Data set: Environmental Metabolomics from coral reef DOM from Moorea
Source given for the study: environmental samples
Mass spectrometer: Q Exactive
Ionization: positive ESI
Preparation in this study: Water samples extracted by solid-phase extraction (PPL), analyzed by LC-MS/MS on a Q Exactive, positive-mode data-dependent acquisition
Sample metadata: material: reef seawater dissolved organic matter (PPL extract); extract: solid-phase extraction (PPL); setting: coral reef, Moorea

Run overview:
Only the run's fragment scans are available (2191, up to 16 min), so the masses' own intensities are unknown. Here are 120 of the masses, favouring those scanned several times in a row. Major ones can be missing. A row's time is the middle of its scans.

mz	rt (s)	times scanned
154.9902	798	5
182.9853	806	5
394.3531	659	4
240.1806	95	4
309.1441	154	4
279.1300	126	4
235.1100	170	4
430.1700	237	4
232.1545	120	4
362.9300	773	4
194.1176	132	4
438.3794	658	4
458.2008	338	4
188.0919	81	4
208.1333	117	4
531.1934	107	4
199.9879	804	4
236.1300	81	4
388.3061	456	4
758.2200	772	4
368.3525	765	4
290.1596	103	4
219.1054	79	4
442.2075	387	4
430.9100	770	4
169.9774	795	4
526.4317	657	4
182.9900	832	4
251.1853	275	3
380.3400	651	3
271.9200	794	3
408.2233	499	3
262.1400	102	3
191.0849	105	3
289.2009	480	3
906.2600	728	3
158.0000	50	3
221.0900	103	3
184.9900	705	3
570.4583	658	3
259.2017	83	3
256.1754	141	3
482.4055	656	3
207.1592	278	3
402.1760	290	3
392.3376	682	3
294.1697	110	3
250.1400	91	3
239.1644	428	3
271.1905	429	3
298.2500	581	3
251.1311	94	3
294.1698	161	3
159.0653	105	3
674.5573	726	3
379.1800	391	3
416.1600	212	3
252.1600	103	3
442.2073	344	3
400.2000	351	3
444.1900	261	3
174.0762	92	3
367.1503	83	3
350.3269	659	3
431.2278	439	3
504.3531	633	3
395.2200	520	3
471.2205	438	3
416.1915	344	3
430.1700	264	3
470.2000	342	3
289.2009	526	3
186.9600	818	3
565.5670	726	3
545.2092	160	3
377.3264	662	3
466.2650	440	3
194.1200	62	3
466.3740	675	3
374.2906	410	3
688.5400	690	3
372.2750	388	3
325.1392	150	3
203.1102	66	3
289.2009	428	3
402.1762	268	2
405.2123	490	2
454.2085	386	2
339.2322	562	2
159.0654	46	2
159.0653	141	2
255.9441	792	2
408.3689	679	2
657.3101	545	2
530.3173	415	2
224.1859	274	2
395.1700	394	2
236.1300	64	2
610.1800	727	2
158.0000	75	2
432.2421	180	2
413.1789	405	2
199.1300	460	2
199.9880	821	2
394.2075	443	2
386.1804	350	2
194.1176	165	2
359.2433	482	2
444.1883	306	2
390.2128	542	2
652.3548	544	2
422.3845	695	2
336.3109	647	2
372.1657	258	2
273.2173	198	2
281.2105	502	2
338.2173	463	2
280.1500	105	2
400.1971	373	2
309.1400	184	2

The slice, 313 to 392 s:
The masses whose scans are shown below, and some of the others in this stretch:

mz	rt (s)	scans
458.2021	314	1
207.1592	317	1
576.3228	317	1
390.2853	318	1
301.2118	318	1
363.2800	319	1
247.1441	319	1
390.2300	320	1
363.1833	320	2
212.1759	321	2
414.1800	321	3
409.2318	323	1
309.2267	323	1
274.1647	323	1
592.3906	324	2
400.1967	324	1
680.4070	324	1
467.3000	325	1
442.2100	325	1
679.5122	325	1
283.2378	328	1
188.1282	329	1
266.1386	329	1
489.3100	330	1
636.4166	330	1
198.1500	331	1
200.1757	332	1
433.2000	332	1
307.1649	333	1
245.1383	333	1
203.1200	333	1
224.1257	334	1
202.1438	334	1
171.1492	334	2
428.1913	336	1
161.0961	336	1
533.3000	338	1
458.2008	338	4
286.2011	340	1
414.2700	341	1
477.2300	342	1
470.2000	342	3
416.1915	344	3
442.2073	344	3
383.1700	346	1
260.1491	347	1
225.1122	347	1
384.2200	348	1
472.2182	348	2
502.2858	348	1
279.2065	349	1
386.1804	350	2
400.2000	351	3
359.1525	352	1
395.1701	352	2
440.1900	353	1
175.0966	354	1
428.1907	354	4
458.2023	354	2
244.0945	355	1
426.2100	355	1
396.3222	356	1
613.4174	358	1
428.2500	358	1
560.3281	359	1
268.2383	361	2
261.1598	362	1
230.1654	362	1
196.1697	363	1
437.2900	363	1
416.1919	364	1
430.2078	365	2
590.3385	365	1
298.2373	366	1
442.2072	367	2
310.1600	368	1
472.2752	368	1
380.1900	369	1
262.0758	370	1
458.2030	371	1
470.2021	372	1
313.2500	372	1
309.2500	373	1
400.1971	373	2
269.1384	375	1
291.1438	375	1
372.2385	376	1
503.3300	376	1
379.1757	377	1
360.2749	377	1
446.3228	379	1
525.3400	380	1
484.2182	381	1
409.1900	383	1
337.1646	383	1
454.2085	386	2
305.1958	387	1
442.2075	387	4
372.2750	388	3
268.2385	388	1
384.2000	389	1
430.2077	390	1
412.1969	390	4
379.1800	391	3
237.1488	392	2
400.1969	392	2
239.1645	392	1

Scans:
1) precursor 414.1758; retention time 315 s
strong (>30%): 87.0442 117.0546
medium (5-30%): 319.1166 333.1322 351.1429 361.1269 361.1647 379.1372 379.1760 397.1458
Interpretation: Likely formula C19H24O9 ([M+NH4]+, ion C19H28NO9+). Confidence 0.95.
Fragment ions: 87.0442 = C4H7O2+; 117.0546 = C5H9O3+; 351.1429 = C18H23O7+ loss of CH5NO2

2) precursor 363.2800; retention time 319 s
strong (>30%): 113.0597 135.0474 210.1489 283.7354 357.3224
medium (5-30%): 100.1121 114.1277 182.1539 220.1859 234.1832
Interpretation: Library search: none. No formula scored well. By mass alone: 114.1277 C7H16N+, 113.0597 C6H9O2+, 100.1121 C6H14N+.

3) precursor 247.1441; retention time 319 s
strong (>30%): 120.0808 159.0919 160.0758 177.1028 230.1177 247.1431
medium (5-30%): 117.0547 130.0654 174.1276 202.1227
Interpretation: Tentative composition C14H19N2O2+. Confidence 0.60.
Fragment ions: 120.0808 = C8H10N+; 130.0654 = C9H8N+; 159.0919 = C10H11N2+ loss of C4H8O2; 160.0758 = C10H10NO+ loss of C4H9NO; 174.1276 = C12H16N+ loss of C2H3NO2; 177.1028 = C10H13N2O+ loss of C4H6O; 202.1227 = C13H16NO+ loss of CH3NO; 230.1177 = C14H16NO2+ loss of NH3; 247.1431 = C14H19N2O2+ precursor

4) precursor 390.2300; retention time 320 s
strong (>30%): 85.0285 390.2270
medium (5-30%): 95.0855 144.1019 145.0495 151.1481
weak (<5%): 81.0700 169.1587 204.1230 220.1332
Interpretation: Tentative composition C22H32NO5+. Confidence 0.75.
Fragment ions: 81.0700 = C6H9+; 85.0285 = C4H5O2+; 95.0855 = C7H11+; 144.1019 = C7H14NO2+; 145.0495 = C6H9O4+; 151.1481 = C11H19+; 169.1587 = C11H21O+; 204.1230 = C9H18NO4+; 390.2270 = C22H32NO5+ precursor

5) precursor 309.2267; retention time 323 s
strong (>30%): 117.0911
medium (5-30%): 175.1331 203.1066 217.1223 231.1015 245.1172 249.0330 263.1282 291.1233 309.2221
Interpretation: [M+H]+ of C15H32O6; a weak lead is PPG (5), CC(O)COC(C)COC(C)COC(C)COC(C)CO or something close to it. Confidence 0.56.
Fragment ions: 117.0911 = C6H13O2+; 175.1331 = C9H19O3+

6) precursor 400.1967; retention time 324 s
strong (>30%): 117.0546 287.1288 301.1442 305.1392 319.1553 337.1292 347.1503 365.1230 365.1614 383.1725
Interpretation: Likely formula C19H26O8 ([M+NH4]+, ion C19H30NO8+). Confidence 0.95.
Fragment ions: 117.0546 = C5H9O3+; 287.1288 = C17H19O4+; 301.1442 = C18H21O4+; 305.1392 = C17H21O5+; 337.1292 = C17H21O7+

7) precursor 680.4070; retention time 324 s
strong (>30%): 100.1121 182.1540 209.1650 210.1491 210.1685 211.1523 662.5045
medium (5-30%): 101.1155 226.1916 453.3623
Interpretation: Tentative composition C29H62NO16+. This scan alone may not settle the call.

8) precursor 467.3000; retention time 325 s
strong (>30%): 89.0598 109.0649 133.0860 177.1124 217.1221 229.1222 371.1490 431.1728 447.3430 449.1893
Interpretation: Tentative composition C26H43O7+. This scan alone may not settle the call. Confidence 0.89.
Fragment ions: 109.0649 = C7H9O+; 217.1221 = C14H17O2+; 229.1222 = C15H17O2+

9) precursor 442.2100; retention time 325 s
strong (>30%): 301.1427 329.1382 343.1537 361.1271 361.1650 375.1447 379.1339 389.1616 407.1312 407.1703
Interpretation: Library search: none. No formula scored well.

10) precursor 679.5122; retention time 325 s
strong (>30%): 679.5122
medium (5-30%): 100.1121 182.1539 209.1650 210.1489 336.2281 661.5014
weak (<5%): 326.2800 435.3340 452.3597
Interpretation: [M+H]+ of C36H66N6O6; a weak lead is O=C1CCCCC(=O)NCCCCCCNC(=O)CCCCC(=O)NCCCCCCNC(=O)CCCCC(=O)NCCCCCCN1 or something close to it. Confidence 0.51.
Fragment ions: 100.1121 = C6H14N+; 182.1539 = C11H20NO+; 209.1650 = C12H21N2O+; 210.1489 = C12H20NO2+; 326.2800 = C18H36N3O2+; 336.2281 = C18H30N3O3+; 435.3340 = C24H43N4O3+; 452.3597 = C24H46N5O3+; 661.5014 = C36H65N6O5+ loss of H2O; 679.5122 = C36H67N6O6+ precursor
Ranked candidates for C36H66N6O6 [M+H]+: O=C1CCCCC(=O)NCCCCCCNC(=O)CCCCC(=O)NCCCCCCNC(=O)CCCCC(=O)NCCCCCCN1, p=0.35; other, p=0.65

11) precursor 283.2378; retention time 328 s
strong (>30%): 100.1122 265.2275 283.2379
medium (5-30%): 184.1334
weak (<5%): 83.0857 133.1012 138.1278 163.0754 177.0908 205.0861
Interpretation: The ion is C16H31N2O2+. This scan alone may not settle the call. Confidence 0.93.
Fragment ions: 83.0857 = C6H11+; 100.1122 = C6H14N+; 138.1278 = C9H16N+; 184.1334 = C10H18NO2+ loss of C6H13N; 265.2275 = C16H29N2O+ loss of H2O; 283.2379 = C16H31N2O2+ precursor

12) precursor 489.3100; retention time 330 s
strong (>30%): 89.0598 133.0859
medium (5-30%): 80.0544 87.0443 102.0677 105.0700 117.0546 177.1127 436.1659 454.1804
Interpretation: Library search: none. No formula scored well. By mass alone: 133.0859 C6H13O3+, 117.0546 C5H9O3+, 105.0700 C8H9+, 89.0598 C4H9O2+, 87.0443 C4H7O2+.

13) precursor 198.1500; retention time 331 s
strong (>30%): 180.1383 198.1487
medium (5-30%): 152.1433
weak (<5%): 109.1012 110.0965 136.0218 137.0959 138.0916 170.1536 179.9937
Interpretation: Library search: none. No formula scored well. Losses from the precursor: H2O to 180.1383, CH2O2 to 152.1433. By mass alone: 152.1433 C10H18N+, 138.0916 C8H12NO+, 137.0959 C9H13O+, 110.0965 C7H12N+, 109.1012 C8H13+.

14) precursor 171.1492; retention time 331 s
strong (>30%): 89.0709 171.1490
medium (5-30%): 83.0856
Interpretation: Likely formula C9H18N2O ([M+H]+, ion C9H19N2O+). Confidence 0.93.
Fragment ions: 83.0856 = C6H11+ loss of C3H8N2O; 89.0709 = C3H9N2O+ loss of C6H10; 171.1490 = C9H19N2O+ precursor
Ranked candidates for C9H18N2O [M+H]+: 2-amino-N-cyclohexylpropanamide, CC(N)C(=O)NC1CCCCC1, p=0.08; 2-(methylamino)-N-(1-methylcyclopentyl)acetamide, CNCC(=O)NC1(C)CCCC1, p=0.04; 1-Cyclohexyl-3-ethylurea, CCNC(=O)NC1CCCCC1, p=0.04; other, p=0.84

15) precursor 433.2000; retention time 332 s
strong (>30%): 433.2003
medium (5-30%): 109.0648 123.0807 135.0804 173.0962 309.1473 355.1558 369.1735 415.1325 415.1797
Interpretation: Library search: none. No formula scored well. By mass alone: 135.0804 C9H11O+, 123.0807 C8H11O+, 109.0648 C7H9O+.

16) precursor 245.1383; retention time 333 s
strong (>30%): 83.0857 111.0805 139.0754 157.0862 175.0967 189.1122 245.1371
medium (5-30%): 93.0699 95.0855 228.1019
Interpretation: Likely formula C12H20O5 ([M+H]+, ion C12H21O5+). Confidence 0.87.
Fragment ions: 83.0857 = C6H11+; 93.0699 = C7H9+; 95.0855 = C7H11+; 111.0805 = C7H11O+; 139.0754 = C8H11O2+; 157.0862 = C8H13O3+ loss of C4H8O2; 175.0967 = C8H15O4+ loss of C4H6O; 189.1122 = C9H17O4+ loss of C3H4O; 245.1371 = C12H21O5+ precursor

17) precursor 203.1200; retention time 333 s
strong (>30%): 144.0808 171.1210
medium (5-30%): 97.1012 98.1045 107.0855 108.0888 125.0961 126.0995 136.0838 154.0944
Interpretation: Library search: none. No formula scored well. By mass alone: 125.0961 C8H13O+, 97.1012 C7H13+.

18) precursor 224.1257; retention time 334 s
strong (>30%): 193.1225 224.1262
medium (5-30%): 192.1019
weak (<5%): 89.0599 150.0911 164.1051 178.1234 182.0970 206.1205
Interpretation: The ion is C10H19NNaO3+. Another ion of the same compound would help confirm this.

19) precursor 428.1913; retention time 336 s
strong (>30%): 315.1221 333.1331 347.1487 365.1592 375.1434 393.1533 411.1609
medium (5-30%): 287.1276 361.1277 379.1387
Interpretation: Likely formula C20H26O9 ([M+NH4]+, ion C20H30NO9+). Confidence 0.97.
Fragment ions: 287.1276 = C17H19O4+; 315.1221 = C18H19O5+; 333.1331 = C18H21O6+; 347.1487 = C19H23O6+; 361.1277 = C19H21O7+; 365.1592 = C19H25O7+ loss of CH5NO2; 375.1434 = C20H23O7+ loss of 2 H2O + NH3; 379.1387 = C19H23O8+

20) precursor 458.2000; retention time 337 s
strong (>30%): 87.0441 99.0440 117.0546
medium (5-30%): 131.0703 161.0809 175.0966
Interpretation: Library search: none. Candidate ion formulas, none certain: C19H33NNaO10+, score 0.34. By mass alone: 161.0809 C7H13O4+, 131.0703 C6H11O3+, 117.0546 C5H9O3+, 99.0440 C5H7O2+, 87.0441 C4H7O2+.

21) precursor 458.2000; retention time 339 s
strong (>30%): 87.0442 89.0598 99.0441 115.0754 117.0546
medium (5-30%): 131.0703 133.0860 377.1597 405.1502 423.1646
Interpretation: Likely formula C21H28O10 ([M+NH4]+, ion C21H32NO10+). Confidence 0.88.
Fragment ions: 87.0442 = C4H7O2+; 89.0598 = C4H9O2+; 99.0441 = C5H7O2+; 115.0754 = C6H11O2+; 117.0546 = C5H9O3+; 131.0703 = C6H11O3+; 133.0860 = C6H13O3+; 377.1597 = C20H25O7+; 423.1646 = C21H27O9+ loss of H2O + NH3

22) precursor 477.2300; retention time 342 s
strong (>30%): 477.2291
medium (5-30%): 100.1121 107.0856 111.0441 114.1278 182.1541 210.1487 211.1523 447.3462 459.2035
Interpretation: Likely formula C20H38O11 ([M+Na]+, ion C20H38NaO11+). Another ion of the same compound would help confirm this. Confidence 0.71.
Fragment ions: 107.0856 = C8H11+; 111.0441 = C6H7O2+; 477.2291 = C20H38NaO11+ precursor

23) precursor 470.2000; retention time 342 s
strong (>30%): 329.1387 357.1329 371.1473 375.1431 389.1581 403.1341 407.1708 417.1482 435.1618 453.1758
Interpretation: Likely formula C22H28O10 ([M+NH4]+, ion C22H32NO10+). Confidence 0.93.
Fragment ions: 329.1387 = C19H21O5+; 357.1329 = C20H21O6+; 375.1431 = C20H23O7+; 407.1708 = C21H27O8+ loss of CH5NO2; 453.1758 = C22H29O10+ loss of NH3

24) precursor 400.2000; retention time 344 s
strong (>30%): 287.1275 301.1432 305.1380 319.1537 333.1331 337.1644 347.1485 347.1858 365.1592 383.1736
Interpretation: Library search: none. No formula scored well. Losses from the precursor: NH3 to 383.1736.

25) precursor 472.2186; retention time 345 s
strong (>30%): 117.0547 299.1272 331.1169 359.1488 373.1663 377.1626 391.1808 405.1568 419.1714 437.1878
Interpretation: The ion is C22H34NO10+. Confidence 0.97.
Fragment ions: 117.0547 = C5H9O3+; 359.1488 = C20H23O6+; 419.1714 = C22H27O8+ loss of 2 H2O + NH3

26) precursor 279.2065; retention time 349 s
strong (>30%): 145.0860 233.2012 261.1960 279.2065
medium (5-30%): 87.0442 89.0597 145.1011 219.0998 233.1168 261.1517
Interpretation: Likely formula C16H26N2O2 ([M+H]+, ion C16H27N2O2+). Confidence 0.80.
Fragment ions: 87.0442 = C4H7O2+; 145.1011 = C11H13+; 233.2012 = C15H25N2+ loss of CH2O2; 261.1960 = C16H25N2O+ loss of H2O; 279.2065 = C16H27N2O2+ precursor

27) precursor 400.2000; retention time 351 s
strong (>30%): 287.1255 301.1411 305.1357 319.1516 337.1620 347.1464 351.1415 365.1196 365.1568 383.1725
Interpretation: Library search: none. No formula scored well. Losses from the precursor: NH3 to 383.1725.

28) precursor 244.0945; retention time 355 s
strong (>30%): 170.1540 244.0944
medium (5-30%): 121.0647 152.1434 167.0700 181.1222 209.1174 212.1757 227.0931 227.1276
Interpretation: The ion is C12H15NNaO3+. Another ion of the same compound would help confirm this.

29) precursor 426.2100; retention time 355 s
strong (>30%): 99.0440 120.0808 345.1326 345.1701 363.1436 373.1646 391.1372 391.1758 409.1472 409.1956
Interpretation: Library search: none. No formula scored well. By mass alone: 120.0808 C8H10N+, 99.0440 C5H7O2+.

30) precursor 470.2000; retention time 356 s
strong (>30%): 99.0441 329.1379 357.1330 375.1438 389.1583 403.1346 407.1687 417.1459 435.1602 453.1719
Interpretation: Likely formula C22H28O10 ([M+NH4]+, ion C22H32NO10+).

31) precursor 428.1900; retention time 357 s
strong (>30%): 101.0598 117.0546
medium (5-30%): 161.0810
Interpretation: Likely formula C20H26O9 ([M+NH4]+, ion C20H30NO9+). This scan alone may not settle the call. Confidence 0.78.
Fragment ions: 101.0598 = C5H9O2+; 117.0546 = C5H9O3+; 161.0810 = C7H13O4+

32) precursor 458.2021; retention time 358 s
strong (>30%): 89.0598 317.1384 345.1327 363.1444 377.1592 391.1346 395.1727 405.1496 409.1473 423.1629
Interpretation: Likely formula C21H28O10 ([M+NH4]+, ion C21H32NO10+). Confidence 0.95.
Fragment ions: 89.0598 = C4H9O2+; 317.1384 = C18H21O5+; 345.1327 = C19H21O6+; 363.1444 = C19H23O7+; 377.1592 = C20H25O7+

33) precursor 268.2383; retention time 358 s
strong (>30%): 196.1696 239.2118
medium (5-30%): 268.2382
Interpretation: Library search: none. Candidate ion formulas, none certain: C15H30N3O+, score 0.83. Assuming C15H30N3O+: peaks explained: 239.2118 C14H27N2O+, 196.1696 C12H22NO+.

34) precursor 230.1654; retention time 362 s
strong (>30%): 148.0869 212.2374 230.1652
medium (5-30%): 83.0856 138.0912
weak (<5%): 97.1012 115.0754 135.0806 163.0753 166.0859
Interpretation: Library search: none. No formula scored well. By mass alone: 148.0869 C8H10N3+, 83.0856 C6H11+.

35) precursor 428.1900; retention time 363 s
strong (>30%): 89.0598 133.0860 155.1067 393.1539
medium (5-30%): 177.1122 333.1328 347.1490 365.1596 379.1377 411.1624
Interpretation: Tentative composition C20H30NO9+. This scan alone may not settle the call. Confidence 0.72.
Fragment ions: 89.0598 = C4H9O2+; 133.0860 = C6H13O3+; 155.1067 = C9H15O2+; 177.1122 = C8H17O4+; 333.1328 = C18H21O6+; 347.1490 = C19H23O6+; 365.1596 = C19H25O7+ loss of CH5NO2; 393.1539 = C20H25O8+ loss of H2O + NH3

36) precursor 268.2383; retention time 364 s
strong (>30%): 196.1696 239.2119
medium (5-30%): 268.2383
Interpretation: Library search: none. Candidate ion formulas, none certain: C15H30N3O+, score 0.85. Assuming C15H30N3O+: fragment formulas: 239.2119 C14H27N2O+, 196.1696 C12H22NO+.

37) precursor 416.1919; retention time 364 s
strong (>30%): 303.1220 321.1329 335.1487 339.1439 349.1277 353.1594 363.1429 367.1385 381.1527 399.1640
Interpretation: Likely formula C19H26O9 ([M+NH4]+, ion C19H30NO9+). Confidence 0.97.
Fragment ions: 303.1220 = C17H19O5+; 321.1329 = C17H21O6+; 335.1487 = C18H23O6+; 339.1439 = C17H23O7+ loss of C2H7NO2; 349.1277 = C18H21O7+; 353.1594 = C18H25O7+ loss of CH5NO2; 363.1429 = C19H23O7+ loss of 2 H2O + NH3; 367.1385 = C18H23O8+; 399.1640 = C19H27O9+ loss of NH3

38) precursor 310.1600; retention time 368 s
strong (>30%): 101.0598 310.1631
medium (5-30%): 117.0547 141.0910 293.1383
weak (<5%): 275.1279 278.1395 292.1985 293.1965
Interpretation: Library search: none. No formula scored well. By mass alone: 141.0910 C8H13O2+, 117.0547 C5H9O3+, 101.0598 C5H9O2+.

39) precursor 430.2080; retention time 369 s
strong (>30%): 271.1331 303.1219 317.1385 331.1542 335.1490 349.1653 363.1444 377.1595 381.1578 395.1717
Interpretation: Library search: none. No formula scored well. Losses from the precursor: H2O + NH3 to 395.1717.

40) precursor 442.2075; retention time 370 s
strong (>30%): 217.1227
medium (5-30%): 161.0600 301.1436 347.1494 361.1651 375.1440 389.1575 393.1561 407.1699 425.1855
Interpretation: Likely formula C21H28O9 ([M+NH4]+, ion C21H32NO9+). Confidence 0.83.
Fragment ions: 161.0600 = C10H9O2+; 217.1227 = C14H17O2+; 301.1436 = C18H21O4+; 347.1494 = C19H23O6+; 361.1651 = C20H25O6+; 375.1440 = C20H23O7+; 407.1699 = C21H27O8+ loss of H2O + NH3

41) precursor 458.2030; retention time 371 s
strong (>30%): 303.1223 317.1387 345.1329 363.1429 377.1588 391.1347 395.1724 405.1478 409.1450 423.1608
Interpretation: The ion is C21H32NO10+. This scan alone may not settle the call.

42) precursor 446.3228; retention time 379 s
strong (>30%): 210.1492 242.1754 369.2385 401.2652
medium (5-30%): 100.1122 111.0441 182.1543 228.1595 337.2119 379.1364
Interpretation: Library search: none. Candidate ion formulas, none certain: C22H44N3O6+, score 0.08. Losses from the precursor: C2H7N to 401.2652. By mass alone: 111.0441 C6H7O2+, 100.1122 C6H14N+.

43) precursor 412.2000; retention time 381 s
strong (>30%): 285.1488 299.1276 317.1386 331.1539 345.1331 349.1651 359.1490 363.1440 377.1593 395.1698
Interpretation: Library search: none. No formula scored well.

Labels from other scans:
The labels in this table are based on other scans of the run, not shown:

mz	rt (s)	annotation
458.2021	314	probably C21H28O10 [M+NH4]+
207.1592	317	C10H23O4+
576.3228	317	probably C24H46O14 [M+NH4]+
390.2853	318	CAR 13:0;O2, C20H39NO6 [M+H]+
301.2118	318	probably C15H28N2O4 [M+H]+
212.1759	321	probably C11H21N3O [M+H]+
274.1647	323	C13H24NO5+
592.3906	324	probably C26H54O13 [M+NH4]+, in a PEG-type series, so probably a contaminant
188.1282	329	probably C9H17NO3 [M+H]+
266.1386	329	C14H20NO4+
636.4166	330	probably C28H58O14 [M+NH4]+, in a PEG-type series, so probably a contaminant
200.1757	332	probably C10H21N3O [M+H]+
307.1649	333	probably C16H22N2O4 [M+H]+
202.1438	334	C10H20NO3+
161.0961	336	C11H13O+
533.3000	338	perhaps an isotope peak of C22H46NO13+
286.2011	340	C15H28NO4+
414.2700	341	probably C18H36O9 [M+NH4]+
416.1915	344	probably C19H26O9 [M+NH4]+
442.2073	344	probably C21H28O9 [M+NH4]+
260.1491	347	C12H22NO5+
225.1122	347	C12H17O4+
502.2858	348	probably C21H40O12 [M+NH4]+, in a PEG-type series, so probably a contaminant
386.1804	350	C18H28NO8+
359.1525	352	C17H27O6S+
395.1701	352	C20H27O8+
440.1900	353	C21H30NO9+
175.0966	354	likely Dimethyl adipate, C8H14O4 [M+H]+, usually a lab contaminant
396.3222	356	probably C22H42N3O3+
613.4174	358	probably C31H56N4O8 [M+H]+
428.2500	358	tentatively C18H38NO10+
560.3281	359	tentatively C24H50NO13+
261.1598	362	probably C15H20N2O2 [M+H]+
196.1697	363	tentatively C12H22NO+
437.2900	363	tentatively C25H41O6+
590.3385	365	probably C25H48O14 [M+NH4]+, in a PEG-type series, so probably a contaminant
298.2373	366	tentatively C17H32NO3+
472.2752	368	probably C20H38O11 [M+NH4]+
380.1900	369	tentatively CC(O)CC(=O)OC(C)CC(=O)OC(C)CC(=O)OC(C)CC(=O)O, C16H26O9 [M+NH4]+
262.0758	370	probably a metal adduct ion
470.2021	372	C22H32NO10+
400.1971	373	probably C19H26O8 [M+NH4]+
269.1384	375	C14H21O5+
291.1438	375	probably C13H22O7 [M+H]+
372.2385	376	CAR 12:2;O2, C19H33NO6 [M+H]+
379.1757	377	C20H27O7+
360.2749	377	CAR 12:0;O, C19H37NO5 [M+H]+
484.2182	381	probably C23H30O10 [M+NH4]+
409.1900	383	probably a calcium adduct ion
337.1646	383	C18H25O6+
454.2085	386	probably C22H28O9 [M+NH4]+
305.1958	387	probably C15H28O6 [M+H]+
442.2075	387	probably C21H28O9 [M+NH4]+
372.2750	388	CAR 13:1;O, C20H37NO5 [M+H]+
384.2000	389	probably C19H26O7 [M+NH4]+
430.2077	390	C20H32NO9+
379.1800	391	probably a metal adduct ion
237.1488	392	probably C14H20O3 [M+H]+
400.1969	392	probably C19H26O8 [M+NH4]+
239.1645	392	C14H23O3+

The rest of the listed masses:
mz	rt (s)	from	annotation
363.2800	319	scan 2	unknown
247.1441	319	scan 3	tentatively C14H19N2O2+
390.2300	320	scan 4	tentatively C22H32NO5+
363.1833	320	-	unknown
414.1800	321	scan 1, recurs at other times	probably C19H24O9 [M+NH4]+ (perhaps background, or a peak's tail)
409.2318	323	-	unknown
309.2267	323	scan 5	tentatively PPG (5) or an isomer, C15H32O6 [M+H]+, usually a lab contaminant
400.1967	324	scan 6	probably C19H26O8 [M+NH4]+
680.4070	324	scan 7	tentatively C29H62NO16+, in a PEG-type series, so probably a contaminant
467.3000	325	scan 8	tentatively C26H43O7+
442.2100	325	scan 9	unknown
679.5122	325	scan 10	tentatively O=C1CCCCC(=O)NCCCCCCNC(=O)CCCCC(=O)NCCCCCCNC(=O)CCCCC(=O)NCCCCCCN1 or an isomer, C36H66N6O6 [M+H]+, usually a lab contaminant
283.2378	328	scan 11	probably C16H31N2O2+
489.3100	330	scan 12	unknown
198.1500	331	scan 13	unknown
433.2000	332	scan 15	unknown
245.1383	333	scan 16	probably C12H20O5 [M+H]+
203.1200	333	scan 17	unknown
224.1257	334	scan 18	probably C10H19NNaO3+
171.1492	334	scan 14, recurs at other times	probably C9H18N2O [M+H]+ (perhaps background, or a peak's tail)
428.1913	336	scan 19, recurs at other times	probably C20H26O9 [M+NH4]+ (perhaps background, or a peak's tail)
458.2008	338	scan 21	probably C21H28O10 [M+NH4]+
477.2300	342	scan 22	probably C20H38O11 [M+Na]+
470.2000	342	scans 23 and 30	probably C22H28O10 [M+NH4]+
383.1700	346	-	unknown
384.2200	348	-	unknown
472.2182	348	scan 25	C22H34NO10+
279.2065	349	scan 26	probably C16H26N2O2 [M+H]+
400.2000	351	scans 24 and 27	unknown
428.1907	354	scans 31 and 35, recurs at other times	probably C20H26O9 [M+NH4]+ (perhaps background, or a peak's tail)
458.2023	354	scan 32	probably C21H28O10 [M+NH4]+
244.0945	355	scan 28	probably C12H15NNaO3+
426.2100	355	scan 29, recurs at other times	unknown (perhaps background, or a peak's tail)
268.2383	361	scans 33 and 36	unknown
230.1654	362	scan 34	unknown
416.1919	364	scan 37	probably C19H26O9 [M+NH4]+
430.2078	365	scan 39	unknown
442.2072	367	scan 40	probably C21H28O9 [M+NH4]+
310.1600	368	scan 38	unknown
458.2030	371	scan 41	probably C21H32NO10+
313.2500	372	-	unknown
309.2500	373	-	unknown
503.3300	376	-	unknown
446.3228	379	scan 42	unknown
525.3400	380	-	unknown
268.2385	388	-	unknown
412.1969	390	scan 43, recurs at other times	unknown (perhaps background, or a peak's tail)